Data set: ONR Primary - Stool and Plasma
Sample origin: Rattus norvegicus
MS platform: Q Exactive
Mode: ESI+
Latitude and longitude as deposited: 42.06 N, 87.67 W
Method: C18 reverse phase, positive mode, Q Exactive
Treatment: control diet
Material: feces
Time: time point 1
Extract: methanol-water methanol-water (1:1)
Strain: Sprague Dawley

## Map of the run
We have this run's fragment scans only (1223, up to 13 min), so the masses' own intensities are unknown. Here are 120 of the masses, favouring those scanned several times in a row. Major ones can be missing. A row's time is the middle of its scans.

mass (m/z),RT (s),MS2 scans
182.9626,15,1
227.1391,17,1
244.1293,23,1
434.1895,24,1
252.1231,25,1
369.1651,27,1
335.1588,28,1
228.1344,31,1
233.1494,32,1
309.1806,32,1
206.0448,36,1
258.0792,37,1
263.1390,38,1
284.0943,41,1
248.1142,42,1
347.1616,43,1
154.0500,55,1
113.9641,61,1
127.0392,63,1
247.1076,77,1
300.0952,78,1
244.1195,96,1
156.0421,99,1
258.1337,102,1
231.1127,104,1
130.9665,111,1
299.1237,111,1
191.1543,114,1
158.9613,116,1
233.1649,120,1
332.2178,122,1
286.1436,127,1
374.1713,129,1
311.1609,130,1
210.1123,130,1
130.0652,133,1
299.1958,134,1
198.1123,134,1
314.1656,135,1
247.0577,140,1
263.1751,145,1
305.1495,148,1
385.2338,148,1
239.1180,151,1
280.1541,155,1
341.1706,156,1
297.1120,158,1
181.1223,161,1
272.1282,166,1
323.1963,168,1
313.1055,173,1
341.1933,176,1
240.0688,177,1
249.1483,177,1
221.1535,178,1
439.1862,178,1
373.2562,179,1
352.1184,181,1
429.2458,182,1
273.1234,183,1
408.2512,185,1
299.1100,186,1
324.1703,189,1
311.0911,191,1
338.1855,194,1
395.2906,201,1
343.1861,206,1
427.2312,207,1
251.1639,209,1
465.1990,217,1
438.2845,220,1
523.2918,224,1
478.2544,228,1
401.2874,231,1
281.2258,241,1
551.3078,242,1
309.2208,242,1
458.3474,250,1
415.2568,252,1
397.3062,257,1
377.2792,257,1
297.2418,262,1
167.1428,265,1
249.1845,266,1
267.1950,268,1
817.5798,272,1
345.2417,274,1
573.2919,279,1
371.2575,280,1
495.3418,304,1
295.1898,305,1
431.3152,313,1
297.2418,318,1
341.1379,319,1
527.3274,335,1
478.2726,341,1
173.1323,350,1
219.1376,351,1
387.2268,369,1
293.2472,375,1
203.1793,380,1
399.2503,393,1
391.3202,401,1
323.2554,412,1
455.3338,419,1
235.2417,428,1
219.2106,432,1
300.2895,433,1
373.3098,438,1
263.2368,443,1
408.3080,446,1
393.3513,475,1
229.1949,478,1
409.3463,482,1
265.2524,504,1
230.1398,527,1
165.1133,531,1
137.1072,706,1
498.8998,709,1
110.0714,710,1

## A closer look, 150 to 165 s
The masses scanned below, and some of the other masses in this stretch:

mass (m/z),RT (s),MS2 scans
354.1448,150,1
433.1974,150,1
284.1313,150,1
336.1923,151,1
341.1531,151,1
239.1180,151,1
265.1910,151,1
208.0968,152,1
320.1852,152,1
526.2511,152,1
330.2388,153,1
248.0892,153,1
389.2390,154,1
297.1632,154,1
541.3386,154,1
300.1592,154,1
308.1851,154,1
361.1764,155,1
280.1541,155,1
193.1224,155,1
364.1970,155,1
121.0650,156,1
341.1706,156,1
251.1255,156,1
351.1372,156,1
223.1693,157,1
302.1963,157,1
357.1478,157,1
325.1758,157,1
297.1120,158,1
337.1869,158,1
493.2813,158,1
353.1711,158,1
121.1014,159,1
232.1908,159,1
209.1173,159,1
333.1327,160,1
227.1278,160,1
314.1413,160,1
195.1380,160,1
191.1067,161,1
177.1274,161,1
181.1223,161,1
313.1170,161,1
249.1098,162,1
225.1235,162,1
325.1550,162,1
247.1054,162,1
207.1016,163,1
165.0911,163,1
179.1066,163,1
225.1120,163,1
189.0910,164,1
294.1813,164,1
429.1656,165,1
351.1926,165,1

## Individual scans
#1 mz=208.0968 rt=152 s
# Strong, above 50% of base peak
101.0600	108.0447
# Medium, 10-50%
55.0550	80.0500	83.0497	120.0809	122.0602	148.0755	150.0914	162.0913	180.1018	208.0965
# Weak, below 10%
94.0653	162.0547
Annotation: Composition C11H14NO3+; not identified further.
Candidates, with the chance of each: 0.06 5-[2-formyl-5-(hydroxymethyl)pyrrol-1-yl]pentanoic acid, O=Cc1ccc(CO)n1CCCCC(=O)O as [M+H-H2O]+ (in silico); 0.06 CC(C)C1C(=O)OCc2ccc(C=O)n21 as [M+H]+; 0.03 CC(CC(=O)O)Cn1c(C=O)ccc1CO as [M+H-H2O]+ (in silico); 0.85 none of these

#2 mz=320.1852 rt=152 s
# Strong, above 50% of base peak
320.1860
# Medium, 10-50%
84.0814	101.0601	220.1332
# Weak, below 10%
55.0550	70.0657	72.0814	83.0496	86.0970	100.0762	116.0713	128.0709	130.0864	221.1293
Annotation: Composition C18H26NO4+; not identified further.

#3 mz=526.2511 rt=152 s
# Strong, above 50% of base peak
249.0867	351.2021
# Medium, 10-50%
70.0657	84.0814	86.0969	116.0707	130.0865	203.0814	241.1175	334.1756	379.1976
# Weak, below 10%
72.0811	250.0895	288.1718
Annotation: By mass alone: 130.0865 C6H12NO2+, 116.0707 C5H10NO2+, 86.0969 C5H12N+, 84.0814 C5H10N+, 70.0657 C4H8N+. Often a marker: 86.0969 (leucine or isoleucine immonium), 84.0814 (lysine or pipecolate immonium), 70.0657 (proline immonium); isomers are possible.

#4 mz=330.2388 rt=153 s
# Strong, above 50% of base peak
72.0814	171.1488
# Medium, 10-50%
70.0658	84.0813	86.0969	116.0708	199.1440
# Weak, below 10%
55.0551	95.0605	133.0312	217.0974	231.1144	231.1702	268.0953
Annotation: Likely formula C16H31N3O4 ([M+H]+, ion C16H32N3O4+).
Candidates for C16H31N3O4 [M+H]+, with the chance of each: 0.29 Val-Val-Leu, CC(C)CC(NC(=O)C(NC(=O)C(N)C(C)C)C(C)C)C(=O)O; 0.18 Val-Val-Ile, CCC(C)C(NC(=O)C(NC(=O)C(N)C(C)C)C(C)C)C(=O)O; 0.53 none of these

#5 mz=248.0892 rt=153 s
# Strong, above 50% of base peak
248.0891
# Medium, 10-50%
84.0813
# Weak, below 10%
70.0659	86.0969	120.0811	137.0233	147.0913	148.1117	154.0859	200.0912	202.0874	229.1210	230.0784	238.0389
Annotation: Likely formula C11H15NO4 ([M+Na]+, ion C11H15NNaO4+). A better scan would help confirm this.
Candidates for C11H15NO4 [M+Na]+, with the chance of each: 0.24 Etilevodopa, CCOC(=O)C(N)Cc1ccc(O)c(O)c1; 0.03 COC(=O)C1=C(C)NC(C)=C(C(=O)OC)C1; 0.73 none of these

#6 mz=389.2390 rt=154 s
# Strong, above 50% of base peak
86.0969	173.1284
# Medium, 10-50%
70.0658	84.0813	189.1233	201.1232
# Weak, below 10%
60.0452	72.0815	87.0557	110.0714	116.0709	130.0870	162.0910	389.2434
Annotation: Likely formula C17H32N4O6 ([M+H]+, ion C17H33N4O6+). Likely class: Polypeptides.
Candidates for C17H32N4O6 [M+H]+, with the chance of each: 0.12 CC(C)CC(NC(=O)C(N)CO)C(=O)NC(CC(C)C)C(=O)NCC(=O)O (in silico); 0.03 CCC(C)C(NC(=O)C(N)CO)C(=O)NC(CC(C)C)C(=O)NCC(=O)O (in silico); 0.85 none of these

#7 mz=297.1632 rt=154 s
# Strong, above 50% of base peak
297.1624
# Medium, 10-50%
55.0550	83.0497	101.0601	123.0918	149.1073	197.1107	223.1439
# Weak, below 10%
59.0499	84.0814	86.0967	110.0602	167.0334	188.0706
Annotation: Formula candidates: C15H25N2O2S+ 0.37. By mass alone: 149.1073 C9H13N2+, 123.0918 C7H11N2+, 101.0601 C5H9O2+, 84.0814 C5H10N+, 83.0497 C5H7O+.

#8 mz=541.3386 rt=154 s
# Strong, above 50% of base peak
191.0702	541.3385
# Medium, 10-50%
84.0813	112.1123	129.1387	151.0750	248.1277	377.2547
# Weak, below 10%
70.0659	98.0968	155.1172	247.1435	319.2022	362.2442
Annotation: Likely formula C30H44N4O5 ([M+H]+, ion C30H45N4O5+).

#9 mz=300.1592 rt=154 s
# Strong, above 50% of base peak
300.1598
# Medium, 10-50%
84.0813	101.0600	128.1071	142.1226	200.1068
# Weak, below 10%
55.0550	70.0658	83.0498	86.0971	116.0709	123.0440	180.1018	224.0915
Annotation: Composition C18H22NO3+; not identified further. A better scan would help confirm this.

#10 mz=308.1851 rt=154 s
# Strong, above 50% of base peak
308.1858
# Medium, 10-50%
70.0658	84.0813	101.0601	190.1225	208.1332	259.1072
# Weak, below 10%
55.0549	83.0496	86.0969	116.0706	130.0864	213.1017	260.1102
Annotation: Best ion formula, uncertain: C17H26NO4+. A better scan would help confirm this.

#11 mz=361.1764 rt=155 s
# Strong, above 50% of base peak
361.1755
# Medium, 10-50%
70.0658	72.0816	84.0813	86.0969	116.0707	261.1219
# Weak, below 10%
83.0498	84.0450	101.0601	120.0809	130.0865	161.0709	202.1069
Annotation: By mass alone: 116.0707 C5H10NO2+, 86.0969 C5H12N+, 84.0813 C5H10N+, 72.0816 C4H10N+, 70.0658 C4H8N+. Often a marker: 86.0969 (leucine or isoleucine immonium), 84.0813 (lysine or pipecolate immonium), 70.0658 (proline immonium); isomers are possible.

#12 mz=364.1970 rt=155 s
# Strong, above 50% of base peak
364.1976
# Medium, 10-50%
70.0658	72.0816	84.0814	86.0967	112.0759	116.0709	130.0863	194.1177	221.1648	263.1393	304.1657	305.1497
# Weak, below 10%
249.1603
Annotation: By mass alone: 130.0863 C6H12NO2+, 116.0709 C5H10NO2+, 86.0967 C5H12N+, 84.0814 C5H10N+, 70.0658 C4H8N+. Often a marker: 86.0967 (leucine or isoleucine immonium), 84.0814 (lysine or pipecolate immonium), 70.0658 (proline immonium); isomers are possible.

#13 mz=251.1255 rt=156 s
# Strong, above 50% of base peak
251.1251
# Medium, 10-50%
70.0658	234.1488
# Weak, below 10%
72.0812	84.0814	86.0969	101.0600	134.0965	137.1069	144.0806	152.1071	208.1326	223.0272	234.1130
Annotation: By mass alone: 144.0806 C10H10N+, 101.0600 C5H9O2+, 86.0969 C5H12N+, 84.0814 C5H10N+, 70.0658 C4H8N+. Often a marker: 84.0814 (lysine or pipecolate immonium), 70.0658 (proline immonium); isomers are possible.

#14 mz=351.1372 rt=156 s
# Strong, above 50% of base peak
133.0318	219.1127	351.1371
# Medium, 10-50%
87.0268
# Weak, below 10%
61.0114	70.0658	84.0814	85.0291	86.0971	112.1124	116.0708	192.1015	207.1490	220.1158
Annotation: Formula candidates: C17H23N2O4S+ 0.66. Top candidate: [M+H]+ of C17H22N2O4S. By mass alone: 84.0814 C5H10N+, 70.0658 C4H8N+.

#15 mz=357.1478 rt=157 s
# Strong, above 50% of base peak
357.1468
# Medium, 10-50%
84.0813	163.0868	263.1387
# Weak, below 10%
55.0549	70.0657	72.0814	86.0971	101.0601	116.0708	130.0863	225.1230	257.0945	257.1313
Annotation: Formula candidates: C16H25N2O5S+ 0.47. By mass alone: 130.0863 C6H12NO2+, 116.0708 C5H10NO2+, 86.0971 C5H12N+, 84.0813 C5H10N+, 70.0657 C4H8N+. Often a marker: 86.0971 (leucine or isoleucine immonium), 84.0813 (lysine or pipecolate immonium), 70.0657 (proline immonium); isomers are possible.

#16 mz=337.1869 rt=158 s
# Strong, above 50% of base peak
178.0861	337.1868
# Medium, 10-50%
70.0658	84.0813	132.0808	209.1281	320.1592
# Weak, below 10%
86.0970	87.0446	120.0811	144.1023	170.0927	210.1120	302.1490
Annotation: Best ion formula, uncertain: C16H25N4O4+.

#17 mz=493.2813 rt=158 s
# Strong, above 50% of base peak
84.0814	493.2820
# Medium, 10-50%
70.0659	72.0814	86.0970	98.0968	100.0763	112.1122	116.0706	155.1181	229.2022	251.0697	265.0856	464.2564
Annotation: Best ion formula, uncertain: C28H37N4O4+.
Candidates for C28H36N4O4 [M+H]+, with the chance of each: 0.21 O=C1C2c3cc(ccc3OC2c2ccc(O)cc2)C2CC(O)=NCCCN1CCCCNCCCN2; 0.79 none of these

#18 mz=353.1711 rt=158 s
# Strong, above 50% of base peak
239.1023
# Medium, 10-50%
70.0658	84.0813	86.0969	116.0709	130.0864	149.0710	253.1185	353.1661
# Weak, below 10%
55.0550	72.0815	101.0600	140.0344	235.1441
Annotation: Best ion formula, uncertain: C17H25N2O6+.

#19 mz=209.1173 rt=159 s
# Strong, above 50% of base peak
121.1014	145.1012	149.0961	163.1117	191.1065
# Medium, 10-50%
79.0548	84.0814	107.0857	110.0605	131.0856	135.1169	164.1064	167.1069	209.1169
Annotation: Mass differences fit H2O to 191.1065, CH2O2 to 163.1117, C2H4O2 to 149.0961, CH2O2 + H2O to 145.1012. By mass alone: 149.0961 C10H13O+, 145.1012 C11H13+, 135.1169 C10H15+, 131.0856 C10H11+, 121.1014 C9H13+.

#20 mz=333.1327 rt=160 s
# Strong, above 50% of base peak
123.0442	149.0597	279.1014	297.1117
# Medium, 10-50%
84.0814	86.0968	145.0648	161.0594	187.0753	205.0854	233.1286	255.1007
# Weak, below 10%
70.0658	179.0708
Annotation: Mass differences fit 2 H2O to 297.1117, 3 H2O to 279.1014, C6H10O4 to 187.0753. By mass alone: 123.0442 C7H7O2+, 86.0968 C5H12N+, 84.0814 C5H10N+, 70.0658 C4H8N+. Often a marker: 84.0814 (lysine or pipecolate immonium); isomers are possible.

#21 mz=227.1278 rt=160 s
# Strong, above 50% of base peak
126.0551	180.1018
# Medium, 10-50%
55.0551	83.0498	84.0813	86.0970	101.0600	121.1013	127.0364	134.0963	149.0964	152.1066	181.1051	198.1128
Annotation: By mass alone: 134.0963 C9H12N+, 121.1013 C9H13+, 101.0600 C5H9O2+, 86.0970 C5H12N+, 84.0813 C5H10N+. Often a marker: 86.0970 (leucine or isoleucine immonium), 84.0813 (lysine or pipecolate immonium); isomers are possible.

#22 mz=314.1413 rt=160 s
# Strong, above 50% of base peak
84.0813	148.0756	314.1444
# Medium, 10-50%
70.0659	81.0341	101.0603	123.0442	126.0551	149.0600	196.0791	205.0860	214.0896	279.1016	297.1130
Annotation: Best ion formula, uncertain: C15H24NO4S+. A better scan would help confirm this.

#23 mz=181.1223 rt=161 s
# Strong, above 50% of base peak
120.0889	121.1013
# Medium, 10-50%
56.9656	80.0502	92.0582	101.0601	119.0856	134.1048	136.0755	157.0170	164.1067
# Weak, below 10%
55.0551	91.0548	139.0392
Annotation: Likely formula C11H16O2 ([M+H]+, ion C11H17O2+).

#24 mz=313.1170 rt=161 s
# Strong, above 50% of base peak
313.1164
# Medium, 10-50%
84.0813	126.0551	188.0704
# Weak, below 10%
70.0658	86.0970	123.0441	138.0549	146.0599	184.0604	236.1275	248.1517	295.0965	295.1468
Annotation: Formula candidates: C17H17N2O4+ 0.30; C9H21N4O6S+ 0.09. By mass alone: 126.0551 C6H8NO2+, 123.0441 C7H7O2+, 86.0970 C5H12N+, 84.0813 C5H10N+, 70.0658 C4H8N+. Often a marker: 86.0970 (leucine or isoleucine immonium), 84.0813 (lysine or pipecolate immonium), 70.0658 (proline immonium); isomers are possible.

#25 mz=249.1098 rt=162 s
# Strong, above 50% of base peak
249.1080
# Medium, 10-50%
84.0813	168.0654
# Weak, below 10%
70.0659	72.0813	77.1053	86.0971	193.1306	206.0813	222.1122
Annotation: By mass alone: 86.0971 C5H12N+, 84.0813 C5H10N+, 72.0813 C4H10N+, 70.0659 C4H8N+. Often a marker: 86.0971 (leucine or isoleucine immonium), 84.0813 (lysine or pipecolate immonium), 70.0659 (proline immonium); isomers are possible.

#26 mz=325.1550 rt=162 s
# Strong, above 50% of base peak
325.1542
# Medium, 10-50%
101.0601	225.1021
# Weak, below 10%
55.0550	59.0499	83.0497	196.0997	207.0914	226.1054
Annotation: Formula candidates: C19H21N2O3+ 0.82. Top candidate: [M+H]+ of C19H20N2O3. By mass alone: 101.0601 C5H9O2+, 83.0497 C5H7O+, 55.0550 C4H7+.

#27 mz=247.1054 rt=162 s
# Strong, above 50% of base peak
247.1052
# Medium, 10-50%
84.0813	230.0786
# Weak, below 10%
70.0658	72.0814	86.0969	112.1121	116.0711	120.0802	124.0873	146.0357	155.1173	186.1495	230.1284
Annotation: Likely formula C11H16N2O3 ([M+Na]+, ion C11H16N2NaO3+). Another ion of the same compound would help confirm this.

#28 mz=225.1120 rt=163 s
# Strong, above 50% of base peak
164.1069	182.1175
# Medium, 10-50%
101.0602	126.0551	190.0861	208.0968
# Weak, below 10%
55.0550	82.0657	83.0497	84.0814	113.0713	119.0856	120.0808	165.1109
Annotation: Composition C12H17O4+; not identified further. Another ion of the same compound would help confirm this. Much of the strong signal is not assigned to this ion.

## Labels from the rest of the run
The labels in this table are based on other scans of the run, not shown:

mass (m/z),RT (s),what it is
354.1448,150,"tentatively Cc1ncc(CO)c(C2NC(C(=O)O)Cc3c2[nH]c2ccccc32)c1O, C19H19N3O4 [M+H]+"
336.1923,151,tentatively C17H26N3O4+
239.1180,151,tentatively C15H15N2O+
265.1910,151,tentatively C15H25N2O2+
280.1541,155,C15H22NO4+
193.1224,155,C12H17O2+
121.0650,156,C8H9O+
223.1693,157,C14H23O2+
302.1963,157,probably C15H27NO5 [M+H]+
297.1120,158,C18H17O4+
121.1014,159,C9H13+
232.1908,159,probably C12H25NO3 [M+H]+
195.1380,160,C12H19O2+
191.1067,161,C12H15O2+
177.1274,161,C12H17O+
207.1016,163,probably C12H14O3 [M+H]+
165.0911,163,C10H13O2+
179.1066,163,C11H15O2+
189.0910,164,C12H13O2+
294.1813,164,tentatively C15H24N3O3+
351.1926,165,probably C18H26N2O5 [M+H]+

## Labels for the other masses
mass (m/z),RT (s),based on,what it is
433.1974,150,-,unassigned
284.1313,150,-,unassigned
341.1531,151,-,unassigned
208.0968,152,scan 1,C11H14NO3+
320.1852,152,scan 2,C18H26NO4+
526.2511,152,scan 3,unassigned
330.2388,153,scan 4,probably C16H31N3O4 [M+H]+
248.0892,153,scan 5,probably C11H15NO4 [M+Na]+
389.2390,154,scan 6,probably C17H32N4O6 [M+H]+
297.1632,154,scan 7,unassigned
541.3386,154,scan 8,probably C30H44N4O5 [M+H]+
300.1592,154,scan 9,probably C18H22NO3+
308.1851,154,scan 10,tentatively C17H26NO4+
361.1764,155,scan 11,unassigned
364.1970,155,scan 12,unassigned
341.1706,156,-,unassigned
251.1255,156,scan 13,unassigned
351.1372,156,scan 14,unassigned
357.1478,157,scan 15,unassigned
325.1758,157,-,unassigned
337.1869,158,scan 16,tentatively C16H25N4O4+
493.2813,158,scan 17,tentatively C28H37N4O4+
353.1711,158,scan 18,tentatively C17H25N2O6+
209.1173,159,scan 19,unassigned
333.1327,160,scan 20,unassigned
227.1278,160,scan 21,unassigned
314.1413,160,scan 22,tentatively C15H24NO4S+
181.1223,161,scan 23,probably C11H16O2 [M+H]+
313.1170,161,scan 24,unassigned
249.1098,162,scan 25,unassigned
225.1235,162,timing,probably [M+H]+ of the molecule that gives 247.1054 (C11H16N2O3)
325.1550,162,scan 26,unassigned
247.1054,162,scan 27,probably C11H16N2O3 [M+Na]+
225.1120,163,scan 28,probably C12H17O4+ (the spectrum may be mixed)
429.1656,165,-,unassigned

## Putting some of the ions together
- At 162 s, 2 masses probably come from one molecule, C11H16N2O3: 247.1054 [M+Na]+ and 225.1235 [M+H]+.